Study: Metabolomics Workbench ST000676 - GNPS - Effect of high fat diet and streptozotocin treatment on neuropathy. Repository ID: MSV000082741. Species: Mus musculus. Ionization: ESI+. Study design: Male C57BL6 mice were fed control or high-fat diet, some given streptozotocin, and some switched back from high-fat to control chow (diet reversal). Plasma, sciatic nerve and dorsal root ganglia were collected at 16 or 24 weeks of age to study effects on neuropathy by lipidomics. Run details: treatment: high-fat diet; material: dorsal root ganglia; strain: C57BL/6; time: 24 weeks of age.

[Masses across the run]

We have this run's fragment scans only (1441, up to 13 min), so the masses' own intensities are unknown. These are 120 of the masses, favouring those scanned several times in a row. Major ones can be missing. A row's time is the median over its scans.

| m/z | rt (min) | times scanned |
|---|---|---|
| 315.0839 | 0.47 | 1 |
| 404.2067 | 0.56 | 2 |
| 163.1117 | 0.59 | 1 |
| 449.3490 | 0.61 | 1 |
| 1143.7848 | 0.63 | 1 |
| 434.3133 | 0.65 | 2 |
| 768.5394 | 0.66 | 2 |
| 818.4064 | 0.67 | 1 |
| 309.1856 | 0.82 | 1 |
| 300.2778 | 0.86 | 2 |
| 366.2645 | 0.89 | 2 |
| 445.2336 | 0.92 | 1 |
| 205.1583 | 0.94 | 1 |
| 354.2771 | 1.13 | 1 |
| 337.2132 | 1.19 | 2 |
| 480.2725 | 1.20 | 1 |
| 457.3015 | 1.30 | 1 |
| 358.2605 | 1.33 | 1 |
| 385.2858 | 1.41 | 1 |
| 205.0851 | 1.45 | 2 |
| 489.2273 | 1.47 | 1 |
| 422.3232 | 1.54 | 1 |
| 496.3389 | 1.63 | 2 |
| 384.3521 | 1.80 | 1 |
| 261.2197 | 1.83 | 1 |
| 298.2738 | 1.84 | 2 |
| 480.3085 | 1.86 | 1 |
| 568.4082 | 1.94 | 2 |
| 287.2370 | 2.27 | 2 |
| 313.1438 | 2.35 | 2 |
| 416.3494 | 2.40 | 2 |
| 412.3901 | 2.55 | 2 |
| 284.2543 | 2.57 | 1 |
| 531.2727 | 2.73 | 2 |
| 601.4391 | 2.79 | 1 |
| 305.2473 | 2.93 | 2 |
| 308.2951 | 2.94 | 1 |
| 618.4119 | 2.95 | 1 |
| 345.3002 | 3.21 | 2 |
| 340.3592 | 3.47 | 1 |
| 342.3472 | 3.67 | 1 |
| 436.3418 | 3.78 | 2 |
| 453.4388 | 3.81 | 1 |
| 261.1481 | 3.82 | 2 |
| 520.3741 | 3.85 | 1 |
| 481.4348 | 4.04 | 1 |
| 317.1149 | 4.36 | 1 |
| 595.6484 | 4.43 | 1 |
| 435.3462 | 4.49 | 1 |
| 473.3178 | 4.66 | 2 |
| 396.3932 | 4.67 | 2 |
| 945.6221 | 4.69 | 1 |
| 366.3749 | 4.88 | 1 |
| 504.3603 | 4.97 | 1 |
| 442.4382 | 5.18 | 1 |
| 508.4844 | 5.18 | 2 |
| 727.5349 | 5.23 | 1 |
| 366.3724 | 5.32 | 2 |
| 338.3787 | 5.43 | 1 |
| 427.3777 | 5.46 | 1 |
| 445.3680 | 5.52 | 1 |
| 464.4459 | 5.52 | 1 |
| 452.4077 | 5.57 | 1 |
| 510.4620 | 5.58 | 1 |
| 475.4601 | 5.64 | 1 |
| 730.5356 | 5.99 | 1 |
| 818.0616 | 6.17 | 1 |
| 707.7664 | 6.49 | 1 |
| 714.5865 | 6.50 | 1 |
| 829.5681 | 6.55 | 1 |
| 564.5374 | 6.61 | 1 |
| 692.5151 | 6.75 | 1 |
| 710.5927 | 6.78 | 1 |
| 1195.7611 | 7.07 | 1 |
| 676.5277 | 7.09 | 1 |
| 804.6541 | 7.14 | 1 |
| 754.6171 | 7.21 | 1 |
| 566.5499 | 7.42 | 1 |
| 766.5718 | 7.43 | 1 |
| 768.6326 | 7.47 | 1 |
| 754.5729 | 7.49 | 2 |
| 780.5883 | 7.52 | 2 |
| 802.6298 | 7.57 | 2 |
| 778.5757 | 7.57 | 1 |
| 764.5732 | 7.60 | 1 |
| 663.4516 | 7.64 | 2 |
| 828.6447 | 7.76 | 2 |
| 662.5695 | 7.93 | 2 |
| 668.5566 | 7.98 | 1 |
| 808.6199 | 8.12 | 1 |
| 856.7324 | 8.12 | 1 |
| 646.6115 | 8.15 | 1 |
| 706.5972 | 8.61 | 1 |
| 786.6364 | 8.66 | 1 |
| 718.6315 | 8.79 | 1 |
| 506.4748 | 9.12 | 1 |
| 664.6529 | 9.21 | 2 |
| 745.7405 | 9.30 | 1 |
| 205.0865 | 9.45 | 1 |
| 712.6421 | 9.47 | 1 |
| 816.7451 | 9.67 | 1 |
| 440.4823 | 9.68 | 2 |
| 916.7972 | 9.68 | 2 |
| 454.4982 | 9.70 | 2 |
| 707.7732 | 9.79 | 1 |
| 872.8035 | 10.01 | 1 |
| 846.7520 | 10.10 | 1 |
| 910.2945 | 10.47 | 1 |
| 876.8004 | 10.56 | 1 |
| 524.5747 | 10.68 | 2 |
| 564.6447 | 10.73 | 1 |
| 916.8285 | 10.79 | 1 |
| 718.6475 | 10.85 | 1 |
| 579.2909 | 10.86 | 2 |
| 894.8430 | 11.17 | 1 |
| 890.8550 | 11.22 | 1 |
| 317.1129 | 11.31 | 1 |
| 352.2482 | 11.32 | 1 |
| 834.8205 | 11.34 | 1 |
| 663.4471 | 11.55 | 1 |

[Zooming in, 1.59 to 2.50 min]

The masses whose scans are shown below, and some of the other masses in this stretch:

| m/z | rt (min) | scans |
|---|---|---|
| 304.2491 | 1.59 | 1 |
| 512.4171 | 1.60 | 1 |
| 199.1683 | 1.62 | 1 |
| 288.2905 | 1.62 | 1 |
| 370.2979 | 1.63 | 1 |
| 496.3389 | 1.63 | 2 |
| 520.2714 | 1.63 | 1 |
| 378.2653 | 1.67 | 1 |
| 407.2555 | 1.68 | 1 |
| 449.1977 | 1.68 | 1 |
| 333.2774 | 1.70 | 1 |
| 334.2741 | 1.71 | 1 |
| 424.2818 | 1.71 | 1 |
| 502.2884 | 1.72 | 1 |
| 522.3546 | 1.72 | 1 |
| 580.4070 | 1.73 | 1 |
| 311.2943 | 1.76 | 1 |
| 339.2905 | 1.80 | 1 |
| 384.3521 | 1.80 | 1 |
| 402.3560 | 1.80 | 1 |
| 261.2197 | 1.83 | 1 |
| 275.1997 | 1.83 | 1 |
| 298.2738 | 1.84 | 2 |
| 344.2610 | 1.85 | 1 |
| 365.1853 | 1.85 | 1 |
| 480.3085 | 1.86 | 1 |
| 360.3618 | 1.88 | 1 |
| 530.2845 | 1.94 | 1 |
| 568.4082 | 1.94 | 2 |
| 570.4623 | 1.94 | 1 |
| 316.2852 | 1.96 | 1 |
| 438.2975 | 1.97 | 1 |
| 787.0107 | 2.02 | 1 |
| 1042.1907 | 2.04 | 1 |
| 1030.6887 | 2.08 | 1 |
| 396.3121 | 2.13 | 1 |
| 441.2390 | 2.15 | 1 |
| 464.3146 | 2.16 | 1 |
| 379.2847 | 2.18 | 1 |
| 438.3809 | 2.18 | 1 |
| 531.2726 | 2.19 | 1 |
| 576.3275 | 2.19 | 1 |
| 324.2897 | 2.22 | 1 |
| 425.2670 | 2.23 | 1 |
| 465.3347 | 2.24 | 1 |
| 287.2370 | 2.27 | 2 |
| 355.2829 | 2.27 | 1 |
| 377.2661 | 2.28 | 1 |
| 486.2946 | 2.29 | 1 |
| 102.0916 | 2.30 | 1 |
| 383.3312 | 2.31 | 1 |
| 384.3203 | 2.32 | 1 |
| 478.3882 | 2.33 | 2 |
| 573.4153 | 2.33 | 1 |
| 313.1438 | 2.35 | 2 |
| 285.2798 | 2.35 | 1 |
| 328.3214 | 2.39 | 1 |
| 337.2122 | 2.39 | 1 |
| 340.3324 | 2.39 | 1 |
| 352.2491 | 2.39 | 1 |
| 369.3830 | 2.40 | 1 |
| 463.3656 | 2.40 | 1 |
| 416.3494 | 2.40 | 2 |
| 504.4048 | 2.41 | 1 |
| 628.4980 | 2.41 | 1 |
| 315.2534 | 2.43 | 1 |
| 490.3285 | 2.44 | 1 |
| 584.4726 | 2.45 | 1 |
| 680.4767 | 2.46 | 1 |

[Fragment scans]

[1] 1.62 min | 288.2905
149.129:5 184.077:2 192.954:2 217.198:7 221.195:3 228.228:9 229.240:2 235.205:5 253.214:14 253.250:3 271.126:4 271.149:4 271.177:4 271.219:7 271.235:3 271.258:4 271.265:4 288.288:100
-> Ion formula probably C17H38NO2+. This scan alone may not settle the call.

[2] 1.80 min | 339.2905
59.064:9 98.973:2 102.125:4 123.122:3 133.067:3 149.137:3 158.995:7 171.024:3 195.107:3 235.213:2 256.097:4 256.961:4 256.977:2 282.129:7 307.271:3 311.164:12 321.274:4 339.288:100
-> Ion formula probably C21H39O3+. This scan alone may not settle the call.

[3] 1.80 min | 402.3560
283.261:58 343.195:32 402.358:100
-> Ion formula probably C23H48NO4+. This scan alone may not settle the call.

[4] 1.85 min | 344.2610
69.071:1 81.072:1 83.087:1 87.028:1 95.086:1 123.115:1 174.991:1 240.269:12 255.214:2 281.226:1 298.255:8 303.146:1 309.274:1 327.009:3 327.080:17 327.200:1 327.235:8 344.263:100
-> Ion C19H38NO2S+, likely [M+H]+ of C19H37NO2S; structure open.
Ranked candidates for C19H37NO2S [M+H]+: CCCCCCCCCCCCCCCC1NC(C(=O)O)CS1 (in silico): 20%; something else: 80%
Peak assignments: 95.086 C7H11+; 240.269 C16H34N+; 255.214 C16H31S+ (loss of C3H7NO2); 298.255 C18H36NS+ (loss of CH2O2); 327.235 C19H35O2S+ (loss of NH3); 344.263 C19H38NO2S+ precursor

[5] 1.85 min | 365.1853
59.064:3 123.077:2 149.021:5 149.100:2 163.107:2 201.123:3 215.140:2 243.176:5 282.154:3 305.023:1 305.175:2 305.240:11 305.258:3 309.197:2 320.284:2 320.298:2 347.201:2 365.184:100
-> Ion formula probably C22H25N2O3+.

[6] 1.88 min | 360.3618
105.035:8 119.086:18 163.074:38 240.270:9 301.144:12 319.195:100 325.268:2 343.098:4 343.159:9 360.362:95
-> Ion formula probably C25H46N+. Some main peaks are unassigned, so the spectrum may be mixed.

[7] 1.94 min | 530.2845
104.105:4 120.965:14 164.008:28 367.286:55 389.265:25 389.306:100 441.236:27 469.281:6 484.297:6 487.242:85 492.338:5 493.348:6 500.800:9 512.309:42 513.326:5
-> Ion C24H46NNaO8P+, likely [M+Na]+ of C24H46NO8P; structure open. Likely class: Glycerophospholipids.
Peak assignments: 164.008 C2H8NNaO4P+; 367.286 C22H39O4+; 389.265 C22H38NaO4+; 441.236 C21H39NaO6P+ (loss of C3H7NO2); 487.242 C22H41NaO8P+ (loss of C2H5N)

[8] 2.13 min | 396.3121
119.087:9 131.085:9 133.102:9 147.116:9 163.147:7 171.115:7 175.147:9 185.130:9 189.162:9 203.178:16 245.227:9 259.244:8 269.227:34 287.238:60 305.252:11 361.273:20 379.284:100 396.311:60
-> A weak lead: MG 20:4, C23H38O4, [M+NH4]+.
Peak assignments: 119.087 C9H11+; 131.085 C10H11+; 133.102 C10H13+; 147.116 C11H15+; 245.227 C18H29+; 269.227 C20H29+; 287.238 C20H31O+; 361.273 C23H37O3+ (loss of H2O + NH3); 379.284 C23H39O4+ (loss of NH3); 396.311 C23H42NO4+ precursor

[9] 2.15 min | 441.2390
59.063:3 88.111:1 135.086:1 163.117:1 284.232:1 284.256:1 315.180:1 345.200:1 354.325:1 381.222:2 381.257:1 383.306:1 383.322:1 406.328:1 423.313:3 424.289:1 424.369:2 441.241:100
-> Ion formula probably C25H38KO4+. This ion alone may not settle the call.

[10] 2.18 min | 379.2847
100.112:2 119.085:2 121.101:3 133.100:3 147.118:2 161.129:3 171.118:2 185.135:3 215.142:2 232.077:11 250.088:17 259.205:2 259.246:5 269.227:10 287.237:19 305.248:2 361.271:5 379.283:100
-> Elutes with scan 8, and together they fit one molecule, C23H38O4, as [M+NH4]+ there and [M+H]+ here. The ion is then C23H39O4+.

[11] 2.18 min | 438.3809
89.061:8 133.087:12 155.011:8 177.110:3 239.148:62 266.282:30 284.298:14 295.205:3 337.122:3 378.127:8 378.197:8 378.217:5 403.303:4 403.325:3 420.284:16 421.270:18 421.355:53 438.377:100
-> Ion formula probably C23H52NO6+. This scan alone may not settle the call.

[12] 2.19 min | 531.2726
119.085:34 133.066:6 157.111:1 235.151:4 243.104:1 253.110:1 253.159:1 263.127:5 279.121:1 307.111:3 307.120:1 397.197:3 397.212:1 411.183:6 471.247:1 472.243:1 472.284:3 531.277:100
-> Ion formula probably C33H39O6+. This ion alone may not settle the call.
Peak assignments: 119.085 C9H11+; 253.159 C18H21O+; 263.127 C15H19O4+; 397.197 C31H25+; 411.183 C24H27O6+; 531.277 C33H39O6+ precursor

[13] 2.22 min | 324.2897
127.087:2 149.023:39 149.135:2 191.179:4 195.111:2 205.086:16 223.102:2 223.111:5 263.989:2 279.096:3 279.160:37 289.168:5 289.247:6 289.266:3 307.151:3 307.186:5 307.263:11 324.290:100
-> Ion formula probably C20H38NO2+. This spectrum alone may not be enough to confirm it.

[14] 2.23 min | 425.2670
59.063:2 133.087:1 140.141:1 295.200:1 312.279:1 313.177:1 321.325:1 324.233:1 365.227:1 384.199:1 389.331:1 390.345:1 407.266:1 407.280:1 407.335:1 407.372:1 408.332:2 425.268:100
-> Ion formula probably C25H38NaO4+. This ion alone may not settle the call.

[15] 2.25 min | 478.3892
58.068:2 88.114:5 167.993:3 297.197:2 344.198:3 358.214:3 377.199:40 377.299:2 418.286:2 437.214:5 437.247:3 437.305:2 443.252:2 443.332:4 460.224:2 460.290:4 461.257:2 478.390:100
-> Ion formula probably C29H52NO4+. This scan alone may not settle the call.

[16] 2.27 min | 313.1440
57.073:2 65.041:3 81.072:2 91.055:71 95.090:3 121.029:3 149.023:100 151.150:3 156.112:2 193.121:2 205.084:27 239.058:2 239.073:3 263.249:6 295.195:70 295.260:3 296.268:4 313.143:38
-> Tentatively Benzyl butyl phthalate, CCCCOC(=O)c1ccccc1C(=O)OCc1ccccc1 or a related isomer (C19H20O4, [M+H]+). This scan alone may not settle the call.
Peak assignments: 91.055 C7H7+; 149.023 C8H5O3+; 313.143 C19H21O4+ precursor

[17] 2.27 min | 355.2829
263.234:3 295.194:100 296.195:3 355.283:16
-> Ion formula probably C21H39O4+. This scan alone may not settle the call. Some main peaks are unassigned, so the spectrum may be mixed.

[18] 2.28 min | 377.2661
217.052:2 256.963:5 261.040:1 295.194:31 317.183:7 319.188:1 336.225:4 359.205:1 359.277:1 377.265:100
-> Ion formula probably C21H38NaO4+. This ion alone may not settle the call.

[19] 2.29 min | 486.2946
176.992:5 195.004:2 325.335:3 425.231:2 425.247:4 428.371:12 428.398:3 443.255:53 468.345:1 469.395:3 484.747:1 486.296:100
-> Probably LPE O-18:2, C23H46NO6P, as [M+Na]+. This scan alone may not settle the call.
Peak assignments: 176.992 C3H7NaO5P+; 443.255 C21H41NaO6P+ (loss of C2H5N); 486.296 C23H46NNaO6P+ precursor

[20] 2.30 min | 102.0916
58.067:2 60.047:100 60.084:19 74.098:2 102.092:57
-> Ion formula probably C5H12NO+.

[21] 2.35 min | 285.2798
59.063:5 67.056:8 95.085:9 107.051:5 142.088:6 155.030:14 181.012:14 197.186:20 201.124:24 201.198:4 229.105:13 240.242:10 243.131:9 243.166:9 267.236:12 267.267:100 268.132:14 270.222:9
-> The ion is C18H37O2+. This scan alone may not settle the call.

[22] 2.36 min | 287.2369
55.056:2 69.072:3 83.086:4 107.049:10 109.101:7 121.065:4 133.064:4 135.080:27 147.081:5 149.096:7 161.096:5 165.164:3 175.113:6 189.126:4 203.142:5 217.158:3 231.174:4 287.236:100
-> Ion C20H31O+, likely [M+H]+ of C20H30O; structure open.
Peak assignments: 83.086 C6H11+; 107.049 C7H7O+; 109.101 C8H13+; 121.065 C8H9O+; 135.080 C9H11O+; 147.081 C10H11O+; 149.096 C10H13O+; 161.096 C11H13O+; 165.164 C12H21+; 217.158 C15H21O+ (loss of C5H10); 231.174 C16H23O+ (loss of C4H8); 287.236 C20H31O+ precursor

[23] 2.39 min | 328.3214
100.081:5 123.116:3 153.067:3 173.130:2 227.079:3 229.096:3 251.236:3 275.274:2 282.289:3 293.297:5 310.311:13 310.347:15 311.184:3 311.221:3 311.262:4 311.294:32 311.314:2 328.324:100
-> Precursor loses H2O to 310.311. Fragments with one fitting formula: 123.116 C9H15+. No confident formula. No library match.

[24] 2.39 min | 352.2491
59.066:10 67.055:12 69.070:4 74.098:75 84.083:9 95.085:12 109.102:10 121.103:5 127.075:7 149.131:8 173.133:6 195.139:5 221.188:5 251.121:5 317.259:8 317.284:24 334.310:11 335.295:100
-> The ion is C20H34NO4+. This scan alone may not settle the call.

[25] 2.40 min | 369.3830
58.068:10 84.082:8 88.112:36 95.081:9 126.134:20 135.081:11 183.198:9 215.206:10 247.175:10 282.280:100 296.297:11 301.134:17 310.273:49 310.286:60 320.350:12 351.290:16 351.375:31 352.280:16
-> Ion formula probably C23H49N2O+.

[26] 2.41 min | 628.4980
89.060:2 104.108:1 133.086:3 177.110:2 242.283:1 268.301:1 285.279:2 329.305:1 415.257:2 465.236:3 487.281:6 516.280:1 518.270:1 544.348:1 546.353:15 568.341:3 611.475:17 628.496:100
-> Tentatively CCCCCCCCCCCCCCOCCOCCOCCOCCOCCOCCOCCOCCOCCO or a related isomer (C32H66O10, [M+NH4]+).

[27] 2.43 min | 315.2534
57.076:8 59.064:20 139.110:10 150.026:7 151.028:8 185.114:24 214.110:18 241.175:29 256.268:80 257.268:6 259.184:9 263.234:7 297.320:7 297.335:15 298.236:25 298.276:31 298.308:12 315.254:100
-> The ion is C18H35O4+. This scan alone may not settle the call.

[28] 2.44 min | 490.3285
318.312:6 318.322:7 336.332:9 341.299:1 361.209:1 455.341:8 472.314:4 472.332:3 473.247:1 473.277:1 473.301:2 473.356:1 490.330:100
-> Ion formula probably C25H49NO6P+. This scan alone may not settle the call.

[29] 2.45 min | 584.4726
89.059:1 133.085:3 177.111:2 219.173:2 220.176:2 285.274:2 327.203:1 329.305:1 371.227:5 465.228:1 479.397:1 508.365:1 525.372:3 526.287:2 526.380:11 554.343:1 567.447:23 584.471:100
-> Tentatively CCCCCCCCCCCCCCOCCOCCOCCOCCOCCOCCOCCOCCO or a related isomer (C30H62O9, [M+NH4]+).
Peak assignments: 89.059 C4H9O2+; 133.085 C6H13O3+; 177.111 C8H17O4+; 371.227 C16H35O9+; 567.447 C30H63O9+ (loss of NH3); 584.471 C30H66NO9+ precursor

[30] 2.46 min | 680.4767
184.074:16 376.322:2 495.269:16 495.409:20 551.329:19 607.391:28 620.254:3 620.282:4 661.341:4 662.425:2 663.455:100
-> [M+NH4]+ of C42H63O4P; probably Tris(2,4-di-tert-butylphenyl)phosphate, CC(C)(C)c1ccc(OP(=O)(Oc2ccc(C(C)(C)C)cc2C(C)(C)C)Oc2ccc(C(C)(C)C)cc2C(C)(C)C)c(C(C)(C)C)c1 or a near isomer. Likely class: Organic phosphoric acids and derivatives.
Ranked candidates for C42H63O4P [M+NH4]+: Tris(2,4-di-tert-butylphenyl)phosphate, CC(C)(C)c1ccc(OP(=O)(Oc2ccc(C(C)(C)C)cc2C(C)(C)C)Oc2ccc(C(C)(C)C)cc2C(C)(C)C)c(C(C)(C)C)c1: 35%; tris(3,5-ditert-butylphenyl) phosphate, CC(C)(C)c1cc(OP(=O)(Oc2cc(C(C)(C)C)cc(C(C)(C)C)c2)Oc2cc(C(C)(C)C)cc(C(C)(C)C)c2)cc(C(C)(C)C)c1: 4%; something else: 61%
Peak assignments: 184.074 C5H15NO4P+; 495.269 C30H40O4P+; 551.329 C34H48O4P+; 607.391 C38H56O4P+ (loss of C4H11N); 663.455 C42H64O4P+ (loss of NH3)

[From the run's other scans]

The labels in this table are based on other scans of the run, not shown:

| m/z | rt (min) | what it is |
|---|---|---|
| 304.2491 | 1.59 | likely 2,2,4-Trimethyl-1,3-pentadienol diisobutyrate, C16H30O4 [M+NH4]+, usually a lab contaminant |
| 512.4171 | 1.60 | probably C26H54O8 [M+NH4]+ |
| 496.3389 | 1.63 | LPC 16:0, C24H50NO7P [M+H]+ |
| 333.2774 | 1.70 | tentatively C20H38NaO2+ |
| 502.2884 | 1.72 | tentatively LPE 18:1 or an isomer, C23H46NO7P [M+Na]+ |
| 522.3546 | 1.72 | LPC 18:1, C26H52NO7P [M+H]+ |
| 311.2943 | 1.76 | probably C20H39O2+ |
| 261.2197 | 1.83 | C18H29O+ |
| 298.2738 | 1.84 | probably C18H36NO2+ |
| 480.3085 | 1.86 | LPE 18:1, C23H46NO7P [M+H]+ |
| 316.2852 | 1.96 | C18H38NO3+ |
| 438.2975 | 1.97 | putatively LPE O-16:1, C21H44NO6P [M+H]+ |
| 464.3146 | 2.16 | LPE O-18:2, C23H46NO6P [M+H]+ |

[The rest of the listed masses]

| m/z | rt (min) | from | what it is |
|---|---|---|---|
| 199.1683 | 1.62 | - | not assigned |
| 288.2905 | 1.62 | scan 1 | tentatively C17H38NO2+ |
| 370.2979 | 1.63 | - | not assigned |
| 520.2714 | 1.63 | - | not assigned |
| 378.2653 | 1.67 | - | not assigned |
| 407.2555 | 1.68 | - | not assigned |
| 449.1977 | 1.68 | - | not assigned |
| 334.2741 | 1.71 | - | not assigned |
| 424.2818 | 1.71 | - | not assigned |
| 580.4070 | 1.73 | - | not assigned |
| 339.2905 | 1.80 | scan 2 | tentatively C21H39O3+ |
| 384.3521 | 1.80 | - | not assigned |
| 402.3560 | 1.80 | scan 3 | tentatively C23H48NO4+ |
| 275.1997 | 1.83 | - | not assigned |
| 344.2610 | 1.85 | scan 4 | probably C19H37NO2S [M+H]+ |
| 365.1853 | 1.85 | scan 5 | tentatively C22H25N2O3+ |
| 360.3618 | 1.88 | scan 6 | tentatively C25H46N+ (the spectrum may be mixed) |
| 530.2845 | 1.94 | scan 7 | probably C24H46NO8P [M+Na]+ |
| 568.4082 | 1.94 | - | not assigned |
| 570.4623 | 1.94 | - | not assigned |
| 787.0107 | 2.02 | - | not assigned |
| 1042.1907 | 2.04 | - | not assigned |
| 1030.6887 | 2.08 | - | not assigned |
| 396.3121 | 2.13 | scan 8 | tentatively MG 20:4, C23H38O4 [M+NH4]+ |
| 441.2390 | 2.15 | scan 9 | tentatively C25H38KO4+ |
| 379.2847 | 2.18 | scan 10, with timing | probably [M+H]+ of the molecule that gives 396.3121 (tentatively MG 20:4) |
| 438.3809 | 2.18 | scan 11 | tentatively C23H52NO6+ |
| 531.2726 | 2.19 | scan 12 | tentatively C33H39O6+ |
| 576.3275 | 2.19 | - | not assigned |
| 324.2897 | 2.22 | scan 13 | tentatively C20H38NO2+ |
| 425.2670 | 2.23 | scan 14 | tentatively C25H38NaO4+ |
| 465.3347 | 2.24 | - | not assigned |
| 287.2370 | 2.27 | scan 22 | probably C20H30O [M+H]+ |
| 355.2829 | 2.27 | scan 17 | tentatively C21H39O4+ (the spectrum may be mixed) |
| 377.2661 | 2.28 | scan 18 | tentatively C21H38NaO4+ |
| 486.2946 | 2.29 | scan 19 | likely LPE O-18:2, C23H46NO6P [M+Na]+ |
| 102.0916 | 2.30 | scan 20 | tentatively C5H12NO+ |
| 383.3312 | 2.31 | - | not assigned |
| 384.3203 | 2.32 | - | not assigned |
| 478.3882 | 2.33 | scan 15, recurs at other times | tentatively C29H52NO4+ (perhaps background, or a peak's tail) |
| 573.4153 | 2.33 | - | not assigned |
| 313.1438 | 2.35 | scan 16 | tentatively Benzyl butyl phthalate or an isomer, C19H20O4 [M+H]+, usually a lab contaminant |
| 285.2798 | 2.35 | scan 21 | probably C18H37O2+ |
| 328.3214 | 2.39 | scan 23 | not assigned |
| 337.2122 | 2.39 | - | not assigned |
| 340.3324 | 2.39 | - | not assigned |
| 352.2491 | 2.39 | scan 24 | probably C20H34NO4+ |
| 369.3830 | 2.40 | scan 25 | tentatively C23H49N2O+ |
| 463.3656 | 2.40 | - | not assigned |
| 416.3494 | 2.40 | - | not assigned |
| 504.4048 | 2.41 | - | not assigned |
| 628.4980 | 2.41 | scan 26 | tentatively CCCCCCCCCCCCCCOCCOCCOCCOCCOCCOCCOCCOCCOCCO or an isomer, C32H66O10 [M+NH4]+, usually a lab contaminant |
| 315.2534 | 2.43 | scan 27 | probably C18H35O4+ |
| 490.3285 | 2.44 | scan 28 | tentatively C25H49NO6P+ |
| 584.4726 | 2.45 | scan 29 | tentatively CCCCCCCCCCCCCCOCCOCCOCCOCCOCCOCCOCCOCCO or an isomer, C30H62O9 [M+NH4]+, usually a lab contaminant |
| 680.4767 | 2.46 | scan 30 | likely Tris(2,4-di-tert-butylphenyl)phosphate or an isomer, C42H63O4P [M+NH4]+, usually a lab contaminant |

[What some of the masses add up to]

- At 2.13 min, 2 masses probably come from one molecule, tentatively MG 20:4 (C23H38O4): 396.3121 [M+NH4]+ and 379.2847 [M+H]+.